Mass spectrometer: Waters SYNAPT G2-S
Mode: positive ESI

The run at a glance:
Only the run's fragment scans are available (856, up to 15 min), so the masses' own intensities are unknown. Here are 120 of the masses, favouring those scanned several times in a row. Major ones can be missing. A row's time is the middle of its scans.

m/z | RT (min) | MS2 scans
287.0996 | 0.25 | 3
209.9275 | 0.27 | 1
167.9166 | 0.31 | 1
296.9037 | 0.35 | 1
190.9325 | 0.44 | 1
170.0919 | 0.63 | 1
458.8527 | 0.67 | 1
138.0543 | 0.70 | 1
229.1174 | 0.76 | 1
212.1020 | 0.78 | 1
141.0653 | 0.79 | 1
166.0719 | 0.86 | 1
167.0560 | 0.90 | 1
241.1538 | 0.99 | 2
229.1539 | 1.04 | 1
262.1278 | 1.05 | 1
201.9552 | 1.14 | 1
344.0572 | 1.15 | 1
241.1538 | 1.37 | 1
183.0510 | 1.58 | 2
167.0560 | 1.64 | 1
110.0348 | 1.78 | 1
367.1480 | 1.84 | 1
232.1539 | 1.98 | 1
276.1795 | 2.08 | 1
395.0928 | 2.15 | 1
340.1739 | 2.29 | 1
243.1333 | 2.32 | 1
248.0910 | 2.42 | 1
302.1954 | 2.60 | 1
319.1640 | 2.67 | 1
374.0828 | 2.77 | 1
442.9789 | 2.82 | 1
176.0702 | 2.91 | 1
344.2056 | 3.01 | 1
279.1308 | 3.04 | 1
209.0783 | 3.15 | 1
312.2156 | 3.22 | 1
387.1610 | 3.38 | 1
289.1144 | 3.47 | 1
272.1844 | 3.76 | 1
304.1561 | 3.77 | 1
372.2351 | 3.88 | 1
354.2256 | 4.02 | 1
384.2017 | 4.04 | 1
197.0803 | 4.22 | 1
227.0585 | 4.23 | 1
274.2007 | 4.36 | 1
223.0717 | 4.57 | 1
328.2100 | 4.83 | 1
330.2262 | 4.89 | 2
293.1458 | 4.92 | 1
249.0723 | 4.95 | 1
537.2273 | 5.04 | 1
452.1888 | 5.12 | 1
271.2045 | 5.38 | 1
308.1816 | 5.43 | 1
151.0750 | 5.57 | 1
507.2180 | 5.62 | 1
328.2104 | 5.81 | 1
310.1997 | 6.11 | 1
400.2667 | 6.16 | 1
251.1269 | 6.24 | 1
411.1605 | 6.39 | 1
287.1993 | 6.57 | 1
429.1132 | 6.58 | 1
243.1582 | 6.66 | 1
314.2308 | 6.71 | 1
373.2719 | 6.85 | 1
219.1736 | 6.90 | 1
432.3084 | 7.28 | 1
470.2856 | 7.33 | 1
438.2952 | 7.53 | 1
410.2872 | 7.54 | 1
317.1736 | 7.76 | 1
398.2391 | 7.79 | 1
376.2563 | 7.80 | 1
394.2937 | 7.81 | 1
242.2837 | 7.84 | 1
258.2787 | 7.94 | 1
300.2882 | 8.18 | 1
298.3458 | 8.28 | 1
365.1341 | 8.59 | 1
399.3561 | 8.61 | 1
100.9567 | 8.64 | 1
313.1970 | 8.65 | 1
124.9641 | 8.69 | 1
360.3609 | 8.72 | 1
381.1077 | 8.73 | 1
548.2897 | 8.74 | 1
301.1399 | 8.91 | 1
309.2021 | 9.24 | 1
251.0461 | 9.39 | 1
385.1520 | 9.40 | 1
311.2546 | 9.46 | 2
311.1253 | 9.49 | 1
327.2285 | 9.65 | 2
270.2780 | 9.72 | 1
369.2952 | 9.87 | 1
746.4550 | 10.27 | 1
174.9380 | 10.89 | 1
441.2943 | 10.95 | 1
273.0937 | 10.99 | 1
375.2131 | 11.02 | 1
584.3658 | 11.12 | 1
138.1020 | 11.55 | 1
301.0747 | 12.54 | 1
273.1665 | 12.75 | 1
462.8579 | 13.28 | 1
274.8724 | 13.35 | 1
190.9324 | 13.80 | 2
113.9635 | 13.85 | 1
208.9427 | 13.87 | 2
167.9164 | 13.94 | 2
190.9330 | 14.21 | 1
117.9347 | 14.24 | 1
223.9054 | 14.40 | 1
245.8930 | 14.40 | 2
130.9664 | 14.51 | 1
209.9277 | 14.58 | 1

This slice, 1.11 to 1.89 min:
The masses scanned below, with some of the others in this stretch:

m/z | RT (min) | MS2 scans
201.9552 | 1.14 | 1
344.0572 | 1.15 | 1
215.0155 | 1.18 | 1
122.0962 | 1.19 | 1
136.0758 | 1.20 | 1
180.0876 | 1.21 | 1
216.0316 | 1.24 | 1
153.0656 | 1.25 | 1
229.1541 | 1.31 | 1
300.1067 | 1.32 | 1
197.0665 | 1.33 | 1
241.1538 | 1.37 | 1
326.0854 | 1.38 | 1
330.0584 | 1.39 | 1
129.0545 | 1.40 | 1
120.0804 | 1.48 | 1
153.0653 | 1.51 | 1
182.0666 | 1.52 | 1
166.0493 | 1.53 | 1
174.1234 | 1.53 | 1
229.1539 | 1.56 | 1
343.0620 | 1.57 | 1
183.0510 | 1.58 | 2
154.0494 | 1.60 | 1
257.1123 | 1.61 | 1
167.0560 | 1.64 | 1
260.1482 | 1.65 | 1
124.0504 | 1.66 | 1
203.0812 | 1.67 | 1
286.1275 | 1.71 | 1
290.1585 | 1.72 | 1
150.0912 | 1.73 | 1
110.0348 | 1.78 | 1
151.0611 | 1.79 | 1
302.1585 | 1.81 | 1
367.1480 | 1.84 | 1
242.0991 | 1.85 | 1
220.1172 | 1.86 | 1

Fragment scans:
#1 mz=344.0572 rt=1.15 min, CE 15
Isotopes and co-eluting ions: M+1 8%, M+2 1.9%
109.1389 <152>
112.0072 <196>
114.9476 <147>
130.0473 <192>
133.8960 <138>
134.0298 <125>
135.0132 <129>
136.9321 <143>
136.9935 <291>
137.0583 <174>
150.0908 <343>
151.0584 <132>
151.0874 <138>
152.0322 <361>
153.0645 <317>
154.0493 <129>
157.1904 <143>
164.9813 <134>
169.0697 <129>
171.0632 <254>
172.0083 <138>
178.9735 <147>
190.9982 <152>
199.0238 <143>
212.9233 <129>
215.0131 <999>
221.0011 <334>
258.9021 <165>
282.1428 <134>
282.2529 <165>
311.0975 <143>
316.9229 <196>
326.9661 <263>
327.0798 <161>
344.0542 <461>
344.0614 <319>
Losses from the precursor: C5H7NO3 to 215.0131.

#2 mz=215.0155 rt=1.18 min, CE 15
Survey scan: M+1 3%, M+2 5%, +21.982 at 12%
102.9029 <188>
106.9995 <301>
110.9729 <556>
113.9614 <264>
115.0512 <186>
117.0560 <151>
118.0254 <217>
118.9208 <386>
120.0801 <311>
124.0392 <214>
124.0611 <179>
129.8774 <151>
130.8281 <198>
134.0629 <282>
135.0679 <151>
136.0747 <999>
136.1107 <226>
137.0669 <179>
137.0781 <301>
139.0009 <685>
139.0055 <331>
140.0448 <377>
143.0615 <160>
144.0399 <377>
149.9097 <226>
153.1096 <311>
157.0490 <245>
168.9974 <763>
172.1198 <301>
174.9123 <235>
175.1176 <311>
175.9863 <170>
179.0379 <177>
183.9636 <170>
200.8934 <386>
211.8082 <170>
Losses from the precursor: HCl to 179.0379.

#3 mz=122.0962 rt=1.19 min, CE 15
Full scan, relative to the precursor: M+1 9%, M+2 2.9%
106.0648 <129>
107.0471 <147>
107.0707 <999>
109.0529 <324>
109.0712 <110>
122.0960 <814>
Likely formula C8H11N ([M+H]+, ion C8H12N+). Much of the strong signal is not assigned to this ion.

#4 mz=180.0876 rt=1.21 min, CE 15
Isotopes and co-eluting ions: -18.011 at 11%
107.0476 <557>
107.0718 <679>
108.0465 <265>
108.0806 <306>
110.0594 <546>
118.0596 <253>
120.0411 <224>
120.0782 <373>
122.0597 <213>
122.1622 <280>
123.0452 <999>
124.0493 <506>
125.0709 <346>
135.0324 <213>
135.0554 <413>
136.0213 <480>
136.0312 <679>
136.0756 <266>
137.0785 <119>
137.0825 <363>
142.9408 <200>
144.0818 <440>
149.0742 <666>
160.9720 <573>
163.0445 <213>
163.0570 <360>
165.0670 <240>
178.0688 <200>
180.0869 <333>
Ion formula probably C7H10N5O+. This scan alone may not settle the call. Much of the strong signal is not assigned to this ion.

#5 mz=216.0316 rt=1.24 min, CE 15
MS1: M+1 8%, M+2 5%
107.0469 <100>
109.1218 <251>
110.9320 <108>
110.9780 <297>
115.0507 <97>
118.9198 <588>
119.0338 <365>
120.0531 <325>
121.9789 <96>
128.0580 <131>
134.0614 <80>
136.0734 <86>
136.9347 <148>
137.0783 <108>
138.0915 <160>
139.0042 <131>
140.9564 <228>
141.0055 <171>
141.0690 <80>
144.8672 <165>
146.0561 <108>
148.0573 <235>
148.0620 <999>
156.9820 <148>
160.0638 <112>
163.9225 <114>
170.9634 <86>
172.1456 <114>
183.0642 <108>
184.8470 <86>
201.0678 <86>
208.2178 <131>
Ion formula probably C8H10NO4S+. This scan alone may not settle the call. Much of the strong signal is not assigned to this ion.

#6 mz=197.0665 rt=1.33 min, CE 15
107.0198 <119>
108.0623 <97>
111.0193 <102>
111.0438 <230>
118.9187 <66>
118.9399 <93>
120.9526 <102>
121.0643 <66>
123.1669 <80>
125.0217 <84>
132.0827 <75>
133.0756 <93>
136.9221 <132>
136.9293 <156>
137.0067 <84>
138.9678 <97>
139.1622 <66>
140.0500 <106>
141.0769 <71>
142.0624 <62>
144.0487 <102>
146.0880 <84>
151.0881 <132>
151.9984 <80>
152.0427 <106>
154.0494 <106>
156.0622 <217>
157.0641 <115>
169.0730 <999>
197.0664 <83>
Likely formula C7H8N4O3 ([M+H]+, ion C7H9N4O3+).

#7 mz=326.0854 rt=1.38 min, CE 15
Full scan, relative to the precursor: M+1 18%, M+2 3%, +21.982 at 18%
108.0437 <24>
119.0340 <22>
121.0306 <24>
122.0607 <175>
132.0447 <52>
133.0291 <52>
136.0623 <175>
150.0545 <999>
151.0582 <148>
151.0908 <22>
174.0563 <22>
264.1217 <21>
Likely formula C14H15NO8 ([M+H]+, ion C14H16NO8+). Confidence 0.90.
Peaks: 150.0545 C8H8NO2+; 133.0291 C8H5O2+; 132.0447 C8H6NO+; 122.0607 C7H8NO+

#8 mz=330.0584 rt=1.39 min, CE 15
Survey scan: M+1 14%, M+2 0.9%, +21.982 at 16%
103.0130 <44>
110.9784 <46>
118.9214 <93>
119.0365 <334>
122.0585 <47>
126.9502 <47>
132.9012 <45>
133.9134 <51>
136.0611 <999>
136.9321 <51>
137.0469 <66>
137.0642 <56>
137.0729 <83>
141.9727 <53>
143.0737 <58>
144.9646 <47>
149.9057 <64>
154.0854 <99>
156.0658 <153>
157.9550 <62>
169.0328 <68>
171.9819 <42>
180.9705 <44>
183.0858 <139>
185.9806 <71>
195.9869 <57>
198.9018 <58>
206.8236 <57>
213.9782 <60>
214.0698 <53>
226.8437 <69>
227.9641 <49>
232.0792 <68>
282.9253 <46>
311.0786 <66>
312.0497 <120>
Ion formula probably C10H13N5O6P+.

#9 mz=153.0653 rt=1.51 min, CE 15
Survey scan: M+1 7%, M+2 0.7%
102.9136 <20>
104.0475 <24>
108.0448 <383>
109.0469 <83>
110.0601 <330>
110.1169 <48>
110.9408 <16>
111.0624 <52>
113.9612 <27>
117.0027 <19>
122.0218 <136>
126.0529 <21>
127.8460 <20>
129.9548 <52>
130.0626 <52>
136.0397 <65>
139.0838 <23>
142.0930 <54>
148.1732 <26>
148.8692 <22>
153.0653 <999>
[M+H]+ of C7H8N2O2, probably N1-Methyl-2-pyridone-5-carboxamide, Cn1cc(C(N)=O)ccc1=O. This scan alone may not settle the call. Confidence 0.79.
Structure candidates for C7H8N2O2 [M+H]+, most likely first: N1-Methyl-2-pyridone-5-carboxamide, Cn1cc(C(N)=O)ccc1=O, p=79%; none of these, p=21%
Peaks: 153.0653 C7H9N2O2+ (precursor); 136.0397 C7H6NO2+ (loss of NH3); 110.0601 C6H8NO+ (loss of HNCO); 108.0448 C6H6NO+ (loss of CH3NO)

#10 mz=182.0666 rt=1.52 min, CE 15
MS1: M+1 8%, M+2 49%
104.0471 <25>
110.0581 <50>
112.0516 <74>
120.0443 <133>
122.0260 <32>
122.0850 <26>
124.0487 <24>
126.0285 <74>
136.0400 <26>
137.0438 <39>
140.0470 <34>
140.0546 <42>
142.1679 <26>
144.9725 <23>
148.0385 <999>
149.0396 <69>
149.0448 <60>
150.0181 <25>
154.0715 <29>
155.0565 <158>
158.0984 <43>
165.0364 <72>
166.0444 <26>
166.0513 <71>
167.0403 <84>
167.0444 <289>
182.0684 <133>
Likely formula C6H7N5O2 ([M+H]+, ion C6H8N5O2+). Confidence 0.91.
Peaks: 182.0684 C6H8N5O2+ (precursor); 155.0565 C5H7N4O2+ (loss of HCN); 126.0285 C4H4N3O2+ (loss of C2H4N2); 112.0516 C4H6N3O+ (loss of C2H2N2O)

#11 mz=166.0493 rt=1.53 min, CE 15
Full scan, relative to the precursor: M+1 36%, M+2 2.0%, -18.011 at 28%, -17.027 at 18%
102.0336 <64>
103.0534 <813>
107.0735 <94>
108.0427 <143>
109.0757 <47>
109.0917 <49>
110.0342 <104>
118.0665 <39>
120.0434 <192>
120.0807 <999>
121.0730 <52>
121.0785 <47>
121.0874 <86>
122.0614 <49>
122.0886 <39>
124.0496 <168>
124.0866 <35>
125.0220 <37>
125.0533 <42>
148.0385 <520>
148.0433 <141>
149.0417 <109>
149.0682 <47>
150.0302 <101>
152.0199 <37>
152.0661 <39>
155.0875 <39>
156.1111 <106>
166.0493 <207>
Losses from the precursor: H2O to 148.0385, CH2O2 to 120.0434. By mass alone: 110.0342 C4H4N3O+.

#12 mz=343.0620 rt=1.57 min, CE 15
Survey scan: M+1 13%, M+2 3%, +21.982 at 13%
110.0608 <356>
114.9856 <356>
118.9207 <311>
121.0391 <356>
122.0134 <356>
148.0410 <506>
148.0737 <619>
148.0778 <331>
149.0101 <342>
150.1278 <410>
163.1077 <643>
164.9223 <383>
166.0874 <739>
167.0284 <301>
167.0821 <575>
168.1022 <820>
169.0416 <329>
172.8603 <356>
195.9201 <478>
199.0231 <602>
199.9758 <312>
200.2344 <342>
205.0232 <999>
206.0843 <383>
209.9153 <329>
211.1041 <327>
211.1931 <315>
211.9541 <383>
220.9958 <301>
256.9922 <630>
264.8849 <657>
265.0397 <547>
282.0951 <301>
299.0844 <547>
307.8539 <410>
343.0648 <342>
Losses from the precursor: C6H8O6 to 167.0284. Tentative formulas, best first: C12H16N4O4PS+, score 0.10.

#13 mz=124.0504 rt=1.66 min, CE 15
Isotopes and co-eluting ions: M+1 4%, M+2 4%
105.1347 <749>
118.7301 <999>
Ion formula C5H6N3O+; adduct and structure open. Possibly formed in the source. Much of the strong signal is not assigned to this ion.

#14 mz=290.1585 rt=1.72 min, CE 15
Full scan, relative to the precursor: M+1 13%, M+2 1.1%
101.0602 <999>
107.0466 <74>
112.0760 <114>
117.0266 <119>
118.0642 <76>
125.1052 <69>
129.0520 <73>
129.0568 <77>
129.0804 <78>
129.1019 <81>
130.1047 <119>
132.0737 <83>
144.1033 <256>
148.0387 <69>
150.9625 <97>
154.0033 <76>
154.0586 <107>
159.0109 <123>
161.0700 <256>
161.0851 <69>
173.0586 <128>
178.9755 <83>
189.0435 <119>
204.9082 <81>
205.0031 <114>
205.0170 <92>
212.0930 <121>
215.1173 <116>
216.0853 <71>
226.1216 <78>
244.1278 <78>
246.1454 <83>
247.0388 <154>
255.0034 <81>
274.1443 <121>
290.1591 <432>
Ion formula probably C13H24NO6+. This scan alone may not settle the call. Confidence 0.80.
Peaks: 290.1591 C13H24NO6+ (precursor); 216.0853 C9H14NO5+ (loss of C4H10O); 212.0930 C10H14NO4+; 173.0586 C11H9O2+; 148.0387 C8H6NO2+; 144.1033 C7H14NO2+; 118.0642 C8H8N+; 112.0760 C6H10NO+; 101.0602 C5H9O2+

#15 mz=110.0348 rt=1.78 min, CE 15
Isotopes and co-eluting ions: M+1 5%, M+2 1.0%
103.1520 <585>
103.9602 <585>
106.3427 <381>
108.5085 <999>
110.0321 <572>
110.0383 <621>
Ion formula C4H4N3O+; adduct and structure open. Possibly formed in the source.

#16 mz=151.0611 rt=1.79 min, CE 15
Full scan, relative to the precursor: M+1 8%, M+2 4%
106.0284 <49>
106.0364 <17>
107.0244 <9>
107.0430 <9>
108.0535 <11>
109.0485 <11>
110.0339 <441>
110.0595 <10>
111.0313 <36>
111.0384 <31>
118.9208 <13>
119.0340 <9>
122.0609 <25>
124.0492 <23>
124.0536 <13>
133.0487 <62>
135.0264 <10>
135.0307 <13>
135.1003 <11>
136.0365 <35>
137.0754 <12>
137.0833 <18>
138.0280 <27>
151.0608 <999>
Ion formula C6H7N4O+; adduct and structure open. This scan alone may not settle the call. Confidence 0.98.
Peaks: 151.0608 C6H7N4O+ (precursor); 110.0339 C4H4N3O+ (loss of C2H3N)

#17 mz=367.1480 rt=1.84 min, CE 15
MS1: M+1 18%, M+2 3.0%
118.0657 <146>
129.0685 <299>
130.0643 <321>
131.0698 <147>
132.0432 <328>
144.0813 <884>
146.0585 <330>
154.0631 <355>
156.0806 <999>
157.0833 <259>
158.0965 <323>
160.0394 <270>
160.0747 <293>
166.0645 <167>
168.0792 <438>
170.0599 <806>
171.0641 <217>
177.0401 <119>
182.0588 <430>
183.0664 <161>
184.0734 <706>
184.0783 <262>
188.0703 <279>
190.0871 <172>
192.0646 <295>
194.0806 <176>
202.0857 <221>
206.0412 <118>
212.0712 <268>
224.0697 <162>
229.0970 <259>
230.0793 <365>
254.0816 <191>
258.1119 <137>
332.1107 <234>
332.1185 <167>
Losses from the precursor: H2O + NH3 to 332.1107. By mass alone: 158.0965 C11H12N+, 144.0813 C10H10N+, 118.0657 C8H8N+. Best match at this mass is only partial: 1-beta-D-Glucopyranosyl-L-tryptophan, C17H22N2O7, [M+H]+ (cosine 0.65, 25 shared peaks).

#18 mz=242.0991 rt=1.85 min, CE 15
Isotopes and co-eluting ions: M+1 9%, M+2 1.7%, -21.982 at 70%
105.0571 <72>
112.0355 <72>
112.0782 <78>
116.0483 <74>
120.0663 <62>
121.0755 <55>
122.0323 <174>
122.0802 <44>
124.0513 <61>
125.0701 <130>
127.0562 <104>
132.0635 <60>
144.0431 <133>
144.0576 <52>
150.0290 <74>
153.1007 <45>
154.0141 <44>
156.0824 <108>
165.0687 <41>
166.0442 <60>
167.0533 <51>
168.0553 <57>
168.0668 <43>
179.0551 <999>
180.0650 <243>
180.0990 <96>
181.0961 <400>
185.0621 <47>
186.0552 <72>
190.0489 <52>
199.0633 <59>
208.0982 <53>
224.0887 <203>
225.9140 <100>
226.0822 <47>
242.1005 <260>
[M+Na]+ of C9H17NO5, probably pantothenic acid, CC(C)(CO)C(O)C(=O)NCCC(=O)O. This ion alone may not settle the call. Confidence 0.73.
Peaks: 242.1005 C9H17NNaO5+ (precursor); 224.0887 C9H15NNaO4+ (loss of H2O); 180.0990 C8H15NNaO2+ (loss of CH2O3); 168.0668 C8H10NO3+; 122.0802 C4H12NO3+; 120.0663 C4H10NO3+

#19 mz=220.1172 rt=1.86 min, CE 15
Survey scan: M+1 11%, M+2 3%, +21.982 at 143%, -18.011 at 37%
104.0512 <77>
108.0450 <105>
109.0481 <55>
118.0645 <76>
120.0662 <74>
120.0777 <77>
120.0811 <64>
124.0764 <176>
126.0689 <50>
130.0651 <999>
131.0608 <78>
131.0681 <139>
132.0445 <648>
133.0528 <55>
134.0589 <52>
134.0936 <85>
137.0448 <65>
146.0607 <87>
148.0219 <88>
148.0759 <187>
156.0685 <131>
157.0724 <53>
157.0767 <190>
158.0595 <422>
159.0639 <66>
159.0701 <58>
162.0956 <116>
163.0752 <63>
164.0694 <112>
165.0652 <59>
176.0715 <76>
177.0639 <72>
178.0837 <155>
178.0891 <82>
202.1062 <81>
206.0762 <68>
Elutes with scan 18, and the two masses fit one molecule, C9H17NO5, as [M+Na]+ there and [M+H]+ here. [M+H]+ of C9H17NO5, probably pantothenic acid, CC(C)(CO)C(O)C(=O)NCCC(=O)O. This scan alone may not settle the call. Confidence 0.75.
Structure candidates for C9H17NO5 [M+H]+, most likely first: pantothenic acid, CC(C)(CO)C(O)C(=O)NCCC(=O)O, p=75%; 3-[(2,4-dihydroxy-4-methylpentanoyl)amino]propanoic acid, CC(C)(O)CC(O)C(=O)NCCC(=O)O, p=3%; none of these, p=22%
Peaks: 202.1062 C9H16NO4+ (loss of H2O); 148.0759 C9H10NO+; 137.0448 C4H9O5+ (loss of C5H9N); 134.0589 C8H8NO+; 132.0445 C8H6NO+; 130.0651 C9H8N+; 124.0764 C7H10NO+; 120.0811 C8H10N+; 120.0662 C4H10NO3+; 118.0645 C8H8N+; 108.0450 C6H6NO+

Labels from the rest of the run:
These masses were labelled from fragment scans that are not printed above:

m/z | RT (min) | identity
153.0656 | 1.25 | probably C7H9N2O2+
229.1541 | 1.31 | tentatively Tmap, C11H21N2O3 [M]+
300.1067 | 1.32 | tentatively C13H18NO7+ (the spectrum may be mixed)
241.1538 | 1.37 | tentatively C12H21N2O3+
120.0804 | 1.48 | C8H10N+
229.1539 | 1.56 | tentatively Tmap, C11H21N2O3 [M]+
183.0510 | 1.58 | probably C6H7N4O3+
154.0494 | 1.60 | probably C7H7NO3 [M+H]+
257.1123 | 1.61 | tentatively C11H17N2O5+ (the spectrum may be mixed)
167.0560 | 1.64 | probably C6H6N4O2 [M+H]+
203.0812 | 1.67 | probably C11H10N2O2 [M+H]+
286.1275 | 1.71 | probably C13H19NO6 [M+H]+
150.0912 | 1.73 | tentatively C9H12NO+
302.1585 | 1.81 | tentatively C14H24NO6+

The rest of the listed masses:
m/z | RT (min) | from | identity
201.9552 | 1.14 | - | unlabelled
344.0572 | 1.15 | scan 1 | unlabelled
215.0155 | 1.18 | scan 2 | unlabelled
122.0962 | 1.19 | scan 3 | probably C8H11N [M+H]+ (the spectrum may be mixed)
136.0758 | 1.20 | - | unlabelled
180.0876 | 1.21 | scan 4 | tentatively C7H10N5O+ (the spectrum may be mixed)
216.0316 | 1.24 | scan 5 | tentatively C8H10NO4S+ (the spectrum may be mixed)
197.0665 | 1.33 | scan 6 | probably C7H8N4O3 [M+H]+
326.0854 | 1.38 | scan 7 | probably C14H15NO8 [M+H]+
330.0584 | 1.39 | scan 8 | tentatively C10H13N5O6P+
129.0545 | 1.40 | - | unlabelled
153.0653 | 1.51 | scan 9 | likely N1-Methyl-2-pyridone-5-carboxamide, C7H8N2O2 [M+H]+
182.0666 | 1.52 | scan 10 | probably C6H7N5O2 [M+H]+
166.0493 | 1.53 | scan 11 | unlabelled
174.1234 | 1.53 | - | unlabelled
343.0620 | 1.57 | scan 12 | unlabelled
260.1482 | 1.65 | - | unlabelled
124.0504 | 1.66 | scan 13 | probably C5H6N3O+ (the spectrum may be mixed)
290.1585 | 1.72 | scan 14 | tentatively C13H24NO6+
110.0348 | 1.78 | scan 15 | probably C4H4N3O+
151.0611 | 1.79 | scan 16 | probably C6H7N4O+
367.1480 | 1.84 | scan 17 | unlabelled
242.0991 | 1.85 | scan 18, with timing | probably [M+Na]+ of the molecule that gives 220.1172 (likely pantothenic acid)
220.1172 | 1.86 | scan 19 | likely pantothenic acid, C9H17NO5 [M+H]+

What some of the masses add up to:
- At 1.86 min, 2 masses probably come from one molecule, likely pantothenic acid (C9H17NO5): 220.1172 [M+H]+ and 242.0991 [M+Na]+.